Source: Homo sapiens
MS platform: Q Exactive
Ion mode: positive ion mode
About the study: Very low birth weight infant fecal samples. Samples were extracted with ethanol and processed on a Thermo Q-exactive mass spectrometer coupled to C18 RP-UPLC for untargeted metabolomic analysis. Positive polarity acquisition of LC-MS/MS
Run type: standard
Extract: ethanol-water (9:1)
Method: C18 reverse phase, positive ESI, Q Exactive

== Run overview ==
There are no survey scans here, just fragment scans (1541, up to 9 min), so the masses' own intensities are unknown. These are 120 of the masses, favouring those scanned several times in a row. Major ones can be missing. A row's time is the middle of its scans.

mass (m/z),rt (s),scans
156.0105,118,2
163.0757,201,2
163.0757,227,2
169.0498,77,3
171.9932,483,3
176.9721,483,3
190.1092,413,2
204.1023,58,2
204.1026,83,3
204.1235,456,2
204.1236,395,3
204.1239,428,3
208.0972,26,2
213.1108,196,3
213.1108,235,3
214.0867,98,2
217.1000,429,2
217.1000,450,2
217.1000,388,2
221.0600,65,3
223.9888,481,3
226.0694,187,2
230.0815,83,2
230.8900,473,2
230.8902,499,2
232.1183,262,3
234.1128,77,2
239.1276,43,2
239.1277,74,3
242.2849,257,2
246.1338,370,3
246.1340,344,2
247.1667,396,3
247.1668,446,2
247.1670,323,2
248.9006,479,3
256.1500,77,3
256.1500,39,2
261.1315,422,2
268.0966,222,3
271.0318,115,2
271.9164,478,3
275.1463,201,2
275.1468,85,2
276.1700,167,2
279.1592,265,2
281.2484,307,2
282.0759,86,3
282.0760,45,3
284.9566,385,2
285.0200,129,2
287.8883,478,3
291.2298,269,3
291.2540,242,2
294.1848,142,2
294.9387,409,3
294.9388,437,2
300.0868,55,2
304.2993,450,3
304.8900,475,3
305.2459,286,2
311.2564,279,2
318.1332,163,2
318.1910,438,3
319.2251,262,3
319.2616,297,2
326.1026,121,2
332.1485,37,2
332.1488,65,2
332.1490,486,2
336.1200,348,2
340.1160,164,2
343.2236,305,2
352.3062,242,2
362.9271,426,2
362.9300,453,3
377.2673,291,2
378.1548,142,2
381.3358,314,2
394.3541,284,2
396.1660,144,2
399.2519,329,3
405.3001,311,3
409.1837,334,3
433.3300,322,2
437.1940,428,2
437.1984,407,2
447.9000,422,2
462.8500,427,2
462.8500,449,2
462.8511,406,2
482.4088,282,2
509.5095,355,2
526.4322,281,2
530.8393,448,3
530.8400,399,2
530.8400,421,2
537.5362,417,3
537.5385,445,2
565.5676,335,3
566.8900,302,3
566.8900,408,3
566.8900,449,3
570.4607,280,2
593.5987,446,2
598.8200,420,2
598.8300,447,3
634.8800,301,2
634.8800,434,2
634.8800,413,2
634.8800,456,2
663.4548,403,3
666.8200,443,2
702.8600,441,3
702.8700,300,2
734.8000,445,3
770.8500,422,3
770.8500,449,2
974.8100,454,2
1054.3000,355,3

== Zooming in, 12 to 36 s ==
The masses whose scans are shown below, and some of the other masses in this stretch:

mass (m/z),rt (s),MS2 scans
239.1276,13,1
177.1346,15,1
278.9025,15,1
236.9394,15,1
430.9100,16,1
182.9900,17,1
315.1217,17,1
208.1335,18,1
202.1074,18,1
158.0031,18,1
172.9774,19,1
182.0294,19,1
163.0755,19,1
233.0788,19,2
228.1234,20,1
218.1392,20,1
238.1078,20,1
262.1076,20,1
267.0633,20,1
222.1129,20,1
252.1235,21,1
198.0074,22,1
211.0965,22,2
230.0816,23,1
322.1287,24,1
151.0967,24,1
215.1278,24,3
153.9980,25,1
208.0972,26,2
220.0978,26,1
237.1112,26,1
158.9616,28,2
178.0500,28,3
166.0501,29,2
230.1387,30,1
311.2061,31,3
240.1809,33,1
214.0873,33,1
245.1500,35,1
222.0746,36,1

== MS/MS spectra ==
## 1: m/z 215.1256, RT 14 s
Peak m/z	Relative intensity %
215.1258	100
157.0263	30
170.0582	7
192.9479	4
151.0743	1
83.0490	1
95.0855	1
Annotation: Best ion formula, uncertain: C11H19O4+. This scan alone may not settle the call.

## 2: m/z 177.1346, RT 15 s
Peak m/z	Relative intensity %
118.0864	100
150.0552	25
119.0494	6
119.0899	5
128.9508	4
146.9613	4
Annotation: Best ion formula, uncertain: C6H17N4O2+. Another ion of the same compound would help confirm this.
Assigned peaks:
  118.0864 C5H12NO2+ loss of CH5N3

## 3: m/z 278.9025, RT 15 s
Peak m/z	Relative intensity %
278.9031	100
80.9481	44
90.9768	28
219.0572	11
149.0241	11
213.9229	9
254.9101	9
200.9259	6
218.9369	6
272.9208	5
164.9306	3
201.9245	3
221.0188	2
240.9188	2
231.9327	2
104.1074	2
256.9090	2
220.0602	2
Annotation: Reads as inorganic or metal-containing ion.

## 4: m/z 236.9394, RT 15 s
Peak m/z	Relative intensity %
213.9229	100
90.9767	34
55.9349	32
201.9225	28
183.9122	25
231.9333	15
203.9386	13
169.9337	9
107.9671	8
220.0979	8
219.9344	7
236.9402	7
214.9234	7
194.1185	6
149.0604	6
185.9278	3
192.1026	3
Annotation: Reads as inorganic or metal-containing ion.

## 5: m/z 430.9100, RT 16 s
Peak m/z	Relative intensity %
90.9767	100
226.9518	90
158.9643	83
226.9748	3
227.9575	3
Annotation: Reads as salt cluster ion.

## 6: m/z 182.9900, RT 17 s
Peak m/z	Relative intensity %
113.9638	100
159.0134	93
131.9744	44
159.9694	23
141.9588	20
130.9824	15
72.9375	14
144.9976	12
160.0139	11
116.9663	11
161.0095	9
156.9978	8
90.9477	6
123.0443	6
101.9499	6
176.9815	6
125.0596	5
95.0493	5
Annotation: Reads as inorganic or metal-containing ion.

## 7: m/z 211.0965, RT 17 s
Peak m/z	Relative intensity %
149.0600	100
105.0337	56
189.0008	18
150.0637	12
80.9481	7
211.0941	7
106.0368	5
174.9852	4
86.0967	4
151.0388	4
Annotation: Likely 2-(2-Hydroxyethoxy)ethyl benzoate, O=C(OCCOCCO)c1ccccc1 (C11H14O4, [M+H]+). This scan alone may not settle the call.
Assigned peaks:
  105.0337 C7H5O+ benzoyl
  149.0600 C9H9O2+ loss of C2H6O2
Ranked candidates for C11H14O4 [M+H]+:
  2-(2-Hydroxyethoxy)ethyl benzoate, O=C(OCCOCCO)c1ccccc1 77%
  something else 23%

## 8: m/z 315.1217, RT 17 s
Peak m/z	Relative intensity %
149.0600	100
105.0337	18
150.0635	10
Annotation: Likely Diethylene glycol dibenzoate, O=C(OCCOCCOC(=O)c1ccccc1)c1ccccc1 (C18H18O5, [M+H]+). This scan alone may not settle the call.
Assigned peaks:
  105.0337 C7H5O+ benzoyl
  149.0600 C9H9O2+
Ranked candidates for C18H18O5 [M+H]+:
  Diethylene glycol dibenzoate, O=C(OCCOCCOC(=O)c1ccccc1)c1ccccc1 72%
  something else 28%

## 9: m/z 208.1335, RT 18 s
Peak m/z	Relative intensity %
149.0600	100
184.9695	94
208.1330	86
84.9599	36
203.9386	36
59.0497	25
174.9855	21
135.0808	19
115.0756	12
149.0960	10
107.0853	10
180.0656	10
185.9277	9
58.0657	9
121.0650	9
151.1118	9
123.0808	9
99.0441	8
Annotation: Best ion formula, uncertain: C12H18NO2+.

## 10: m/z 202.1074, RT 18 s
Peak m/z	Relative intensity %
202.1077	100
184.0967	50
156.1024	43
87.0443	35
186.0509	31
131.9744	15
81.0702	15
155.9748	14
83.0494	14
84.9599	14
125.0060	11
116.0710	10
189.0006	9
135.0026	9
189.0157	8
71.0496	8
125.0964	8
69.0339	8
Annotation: C9H16NO4+; most likely C9H15NO4 as [M+H]+. No structure assigned.
Assigned peaks:
  69.0339 C4H5O+
  71.0496 C4H7O+
  81.0702 C6H9+
  83.0494 C5H7O+
  87.0443 C4H7O2+
  116.0710 C5H10NO2+ loss of C4H6O2
  125.0964 C8H13O+ loss of CH3NO3
  156.1024 C8H14NO2+ loss of CH2O2
  184.0967 C9H14NO3+ loss of H2O
  202.1077 C9H16NO4+ precursor

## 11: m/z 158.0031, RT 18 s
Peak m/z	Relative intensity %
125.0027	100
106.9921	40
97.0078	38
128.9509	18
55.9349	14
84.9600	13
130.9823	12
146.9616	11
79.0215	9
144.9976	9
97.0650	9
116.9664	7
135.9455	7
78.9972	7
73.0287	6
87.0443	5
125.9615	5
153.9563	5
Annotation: Unknown.

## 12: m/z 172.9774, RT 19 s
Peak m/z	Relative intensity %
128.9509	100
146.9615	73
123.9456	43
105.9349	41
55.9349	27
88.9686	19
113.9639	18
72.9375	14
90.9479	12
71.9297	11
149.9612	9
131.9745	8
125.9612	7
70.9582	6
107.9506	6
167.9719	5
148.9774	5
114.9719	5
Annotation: Reads as inorganic or metal-containing ion.

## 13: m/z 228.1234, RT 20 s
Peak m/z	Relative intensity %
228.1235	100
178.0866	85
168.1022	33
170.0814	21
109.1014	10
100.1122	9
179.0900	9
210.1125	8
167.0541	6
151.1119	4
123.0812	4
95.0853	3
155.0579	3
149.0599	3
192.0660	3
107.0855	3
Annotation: C11H18NO4+; most likely C11H17NO4 as [M+H]+. No structure assigned.
Assigned peaks:
  95.0853 C7H11+
  100.1122 C6H14N+
  109.1014 C8H13+
  123.0812 C8H11O+
  151.1119 C10H15O+ loss of CH3NO3
  168.1022 C9H14NO2+ loss of C2H4O2
  170.0814 C8H12NO3+ loss of C3H6O
  178.0866 C10H12NO2+
  210.1125 C11H16NO3+ loss of H2O
  228.1235 C11H18NO4+ precursor

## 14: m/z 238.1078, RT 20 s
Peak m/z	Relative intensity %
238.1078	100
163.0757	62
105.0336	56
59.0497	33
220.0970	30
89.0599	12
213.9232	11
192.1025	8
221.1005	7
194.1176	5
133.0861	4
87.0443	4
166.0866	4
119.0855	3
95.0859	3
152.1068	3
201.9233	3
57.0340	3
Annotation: C12H16NO4+; most likely C12H15NO4 as [M+H]+. No structure assigned.
Assigned peaks:
  57.0340 C3H5O+
  59.0497 C3H7O+
  87.0443 C4H7O2+
  89.0599 C4H9O2+
  95.0859 C7H11+
  105.0336 C7H5O+
  119.0855 C9H11+
  133.0861 C6H13O3+
  152.1068 C9H14NO+ loss of C3H2O3
  163.0757 C10H11O2+ loss of C2H5NO2
  166.0866 C9H12NO2+ loss of C3H4O2
  192.1025 C11H14NO2+ loss of CH2O2
  194.1176 C11H16NO2+ loss of CO2
  220.0970 C12H14NO3+ loss of H2O
  238.1078 C12H16NO4+ precursor

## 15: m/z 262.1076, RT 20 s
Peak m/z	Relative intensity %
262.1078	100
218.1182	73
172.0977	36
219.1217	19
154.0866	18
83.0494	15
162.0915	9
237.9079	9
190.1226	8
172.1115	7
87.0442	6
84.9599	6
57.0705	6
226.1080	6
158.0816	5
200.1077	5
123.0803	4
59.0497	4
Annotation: C14H16NO4+; most likely C14H15NO4 as [M+H]+. No structure assigned.
Assigned peaks:
  57.0705 C4H9+
  59.0497 C3H7O+
  83.0494 C5H7O+
  87.0442 C4H7O2+
  123.0803 C8H11O+
  154.0866 C8H12NO2+
  158.0816 C7H12NO3+
  162.0915 C10H12NO+
  172.1115 C12H14N+ loss of C2H2O4
  190.1226 C12H16NO+ loss of C2O3
  200.1077 C13H14NO+ loss of CH2O3
  218.1182 C13H16NO2+ loss of CO2
  262.1078 C14H16NO4+ precursor
Ranked candidates for C14H15NO4 [M+H]+:
  C=C1CCn2c1cc1c(c2=O)COC(=O)C1(O)CC 49%
  CCC1(C)C(=O)OCc2c1cc1n(c2=O)CCC1=O 6%
  something else 45%

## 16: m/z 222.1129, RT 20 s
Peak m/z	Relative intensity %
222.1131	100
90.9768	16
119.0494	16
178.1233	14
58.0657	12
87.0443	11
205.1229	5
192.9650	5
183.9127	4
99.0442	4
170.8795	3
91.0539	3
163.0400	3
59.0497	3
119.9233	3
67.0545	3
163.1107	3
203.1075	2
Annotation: C12H16NO3+; most likely C12H15NO3 as [M+H]+. No structure assigned. This scan alone may not settle the call.
Assigned peaks:
  58.0657 C3H8N+
  59.0497 C3H7O+
  67.0545 C5H7+
  87.0443 C4H7O2+
  91.0539 C7H7+
  99.0442 C5H7O2+
  119.0494 C8H7O+
  163.0400 C9H7O3+ loss of C3H9N
  163.1107 C11H15O+ loss of CHNO2
  178.1233 C11H16NO+ loss of CO2
  222.1131 C12H16NO3+ precursor

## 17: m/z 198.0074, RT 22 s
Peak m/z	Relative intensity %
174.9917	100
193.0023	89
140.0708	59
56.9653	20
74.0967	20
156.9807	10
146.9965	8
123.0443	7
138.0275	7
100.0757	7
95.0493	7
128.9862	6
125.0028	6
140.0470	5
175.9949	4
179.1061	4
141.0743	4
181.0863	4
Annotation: Reads as metal adduct ion.

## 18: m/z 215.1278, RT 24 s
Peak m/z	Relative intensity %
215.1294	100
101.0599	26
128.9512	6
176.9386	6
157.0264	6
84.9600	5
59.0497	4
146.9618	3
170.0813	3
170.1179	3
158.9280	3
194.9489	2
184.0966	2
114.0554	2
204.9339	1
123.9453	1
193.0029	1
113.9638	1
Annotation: Best ion formula, uncertain: C11H19O4+. This scan alone may not settle the call.

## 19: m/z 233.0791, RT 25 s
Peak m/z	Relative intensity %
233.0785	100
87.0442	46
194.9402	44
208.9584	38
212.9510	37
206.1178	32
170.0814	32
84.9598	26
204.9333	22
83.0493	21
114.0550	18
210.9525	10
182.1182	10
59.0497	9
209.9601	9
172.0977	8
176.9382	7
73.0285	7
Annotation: By mass alone: 87.0442 C4H7O2+, 73.0285 C3H5O2+, 59.0497 C3H7O+.

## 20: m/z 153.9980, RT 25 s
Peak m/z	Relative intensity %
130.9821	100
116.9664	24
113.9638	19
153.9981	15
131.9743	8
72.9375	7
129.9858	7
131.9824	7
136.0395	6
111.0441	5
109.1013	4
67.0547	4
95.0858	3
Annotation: Reads as inorganic or metal-containing ion.

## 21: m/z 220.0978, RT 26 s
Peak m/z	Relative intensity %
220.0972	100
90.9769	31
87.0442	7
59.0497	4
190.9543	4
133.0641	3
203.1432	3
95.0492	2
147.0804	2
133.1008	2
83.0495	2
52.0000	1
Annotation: Best ion formula, uncertain: C12H14NO3+. This scan alone may not settle the call.

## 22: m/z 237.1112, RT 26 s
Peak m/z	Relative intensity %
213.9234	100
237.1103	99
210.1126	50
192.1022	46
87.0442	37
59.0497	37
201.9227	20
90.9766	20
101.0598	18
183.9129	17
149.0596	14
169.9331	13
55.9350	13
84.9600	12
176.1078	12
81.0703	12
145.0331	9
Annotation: By mass alone: 87.0442 C4H7O2+, 59.0497 C3H7O+.

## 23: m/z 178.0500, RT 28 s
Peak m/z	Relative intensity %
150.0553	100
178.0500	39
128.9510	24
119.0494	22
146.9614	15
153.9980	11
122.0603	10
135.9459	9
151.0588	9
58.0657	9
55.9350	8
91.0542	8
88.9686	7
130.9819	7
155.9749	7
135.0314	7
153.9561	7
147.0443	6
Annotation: Best ion formula, uncertain: C9H8NO3+.
Assigned peaks:
  91.0542 C7H7+ loss of C2HNO3
  119.0494 C8H7O+ loss of CHNO2
  122.0603 C7H8NO+ loss of C2O2
  150.0553 C8H8NO2+ loss of CO
  178.0500 C9H8NO3+ precursor

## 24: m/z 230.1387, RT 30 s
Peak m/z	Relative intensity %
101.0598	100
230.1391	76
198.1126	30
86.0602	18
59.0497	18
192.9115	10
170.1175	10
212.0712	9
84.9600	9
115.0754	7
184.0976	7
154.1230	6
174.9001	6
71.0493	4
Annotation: C11H20NO4+; most likely C11H19NO4 as [M+H]+. No structure assigned.
Assigned peaks:
  59.0497 C3H7O+
  86.0602 C4H8NO+
  101.0598 C5H9O2+
  115.0754 C6H11O2+
  154.1230 C9H16NO+ loss of C2H4O3
  170.1175 C9H16NO2+ loss of C2H4O2
  184.0976 C9H14NO3+ loss of C2H6O
  198.1126 C10H16NO3+ loss of CH4O
  230.1391 C11H20NO4+ precursor

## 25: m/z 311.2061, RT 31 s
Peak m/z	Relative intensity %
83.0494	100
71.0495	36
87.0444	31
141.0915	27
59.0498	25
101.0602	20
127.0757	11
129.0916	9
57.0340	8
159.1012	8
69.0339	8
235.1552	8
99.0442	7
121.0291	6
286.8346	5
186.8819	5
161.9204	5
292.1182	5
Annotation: Best ion formula, uncertain: C14H31O7+.
Assigned peaks:
  57.0340 C3H5O+
  59.0498 C3H7O+
  69.0339 C4H5O+
  71.0495 C4H7O+
  83.0494 C5H7O+
  87.0444 C4H7O2+
  99.0442 C5H7O2+
  101.0602 C5H9O2+
  121.0291 C7H5O2+
  127.0757 C7H11O2+
  129.0916 C7H13O2+
  141.0915 C8H13O2+
  159.1012 C8H15O3+
  235.1552 C11H23O5+ loss of C3H8O2
Ranked candidates for C14H30O7 [M+H]+:
  CC(O)COCC(CO)(COCC(C)O)COCC(C)O 15%
  something else 85%

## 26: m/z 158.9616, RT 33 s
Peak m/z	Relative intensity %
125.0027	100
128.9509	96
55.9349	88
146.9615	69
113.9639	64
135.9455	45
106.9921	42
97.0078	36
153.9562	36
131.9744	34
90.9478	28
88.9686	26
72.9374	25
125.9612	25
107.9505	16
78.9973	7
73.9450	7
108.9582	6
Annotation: Reads as salt cluster ion.

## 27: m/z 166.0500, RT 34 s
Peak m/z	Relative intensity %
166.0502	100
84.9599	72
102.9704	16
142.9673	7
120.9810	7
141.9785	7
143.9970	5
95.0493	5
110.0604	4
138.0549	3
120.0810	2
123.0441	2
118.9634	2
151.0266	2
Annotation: Probably not a sample metabolite as such: calcium adduct ion, CaC2H12N3O3+.

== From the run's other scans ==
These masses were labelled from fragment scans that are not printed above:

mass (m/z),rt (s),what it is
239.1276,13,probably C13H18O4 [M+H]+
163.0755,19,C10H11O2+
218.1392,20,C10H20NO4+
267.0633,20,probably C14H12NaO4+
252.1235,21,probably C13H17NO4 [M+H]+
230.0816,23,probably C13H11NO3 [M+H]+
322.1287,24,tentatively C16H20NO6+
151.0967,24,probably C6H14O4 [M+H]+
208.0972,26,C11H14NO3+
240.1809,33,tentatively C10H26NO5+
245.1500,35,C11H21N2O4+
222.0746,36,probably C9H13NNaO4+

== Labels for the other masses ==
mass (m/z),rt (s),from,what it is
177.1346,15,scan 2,tentatively C6H17N4O2+
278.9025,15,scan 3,probably an inorganic or metal-containing ion
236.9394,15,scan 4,probably an inorganic or metal-containing ion
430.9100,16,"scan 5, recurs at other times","probably a salt cluster ion (perhaps background, or a peak's tail)"
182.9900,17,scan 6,probably an inorganic or metal-containing ion
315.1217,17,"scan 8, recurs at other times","likely Diethylene glycol dibenzoate, C18H18O5 [M+H]+, usually a lab contaminant (perhaps background, or a peak's tail)"
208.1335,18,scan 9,tentatively C12H18NO2+
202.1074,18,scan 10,probably C9H15NO4 [M+H]+
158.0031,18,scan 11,unknown
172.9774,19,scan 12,probably an inorganic or metal-containing ion
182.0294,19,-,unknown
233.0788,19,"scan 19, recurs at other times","unknown (perhaps background, or a peak's tail)"
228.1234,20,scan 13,probably C11H17NO4 [M+H]+
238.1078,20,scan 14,probably C12H15NO4 [M+H]+
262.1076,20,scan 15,probably C14H15NO4 [M+H]+
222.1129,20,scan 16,probably C12H15NO3 [M+H]+
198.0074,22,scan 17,probably a metal adduct ion
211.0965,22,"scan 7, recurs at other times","likely 2-(2-Hydroxyethoxy)ethyl benzoate, C11H14O4 [M+H]+, usually a lab contaminant (perhaps background, or a peak's tail)"
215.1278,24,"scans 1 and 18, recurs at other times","tentatively C11H19O4+ (perhaps background, or a peak's tail)"
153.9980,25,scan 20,probably an inorganic or metal-containing ion
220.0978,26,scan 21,tentatively C12H14NO3+
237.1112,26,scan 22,unknown
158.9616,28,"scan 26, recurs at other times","probably a salt cluster ion (perhaps background, or a peak's tail)"
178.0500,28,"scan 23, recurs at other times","tentatively C9H8NO3+ (perhaps background, or a peak's tail)"
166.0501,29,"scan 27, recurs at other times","probably a calcium adduct ion (perhaps background, or a peak's tail)"
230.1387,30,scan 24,probably C11H19NO4 [M+H]+
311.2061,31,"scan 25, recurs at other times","tentatively C14H31O7+ (perhaps background, or a peak's tail)"
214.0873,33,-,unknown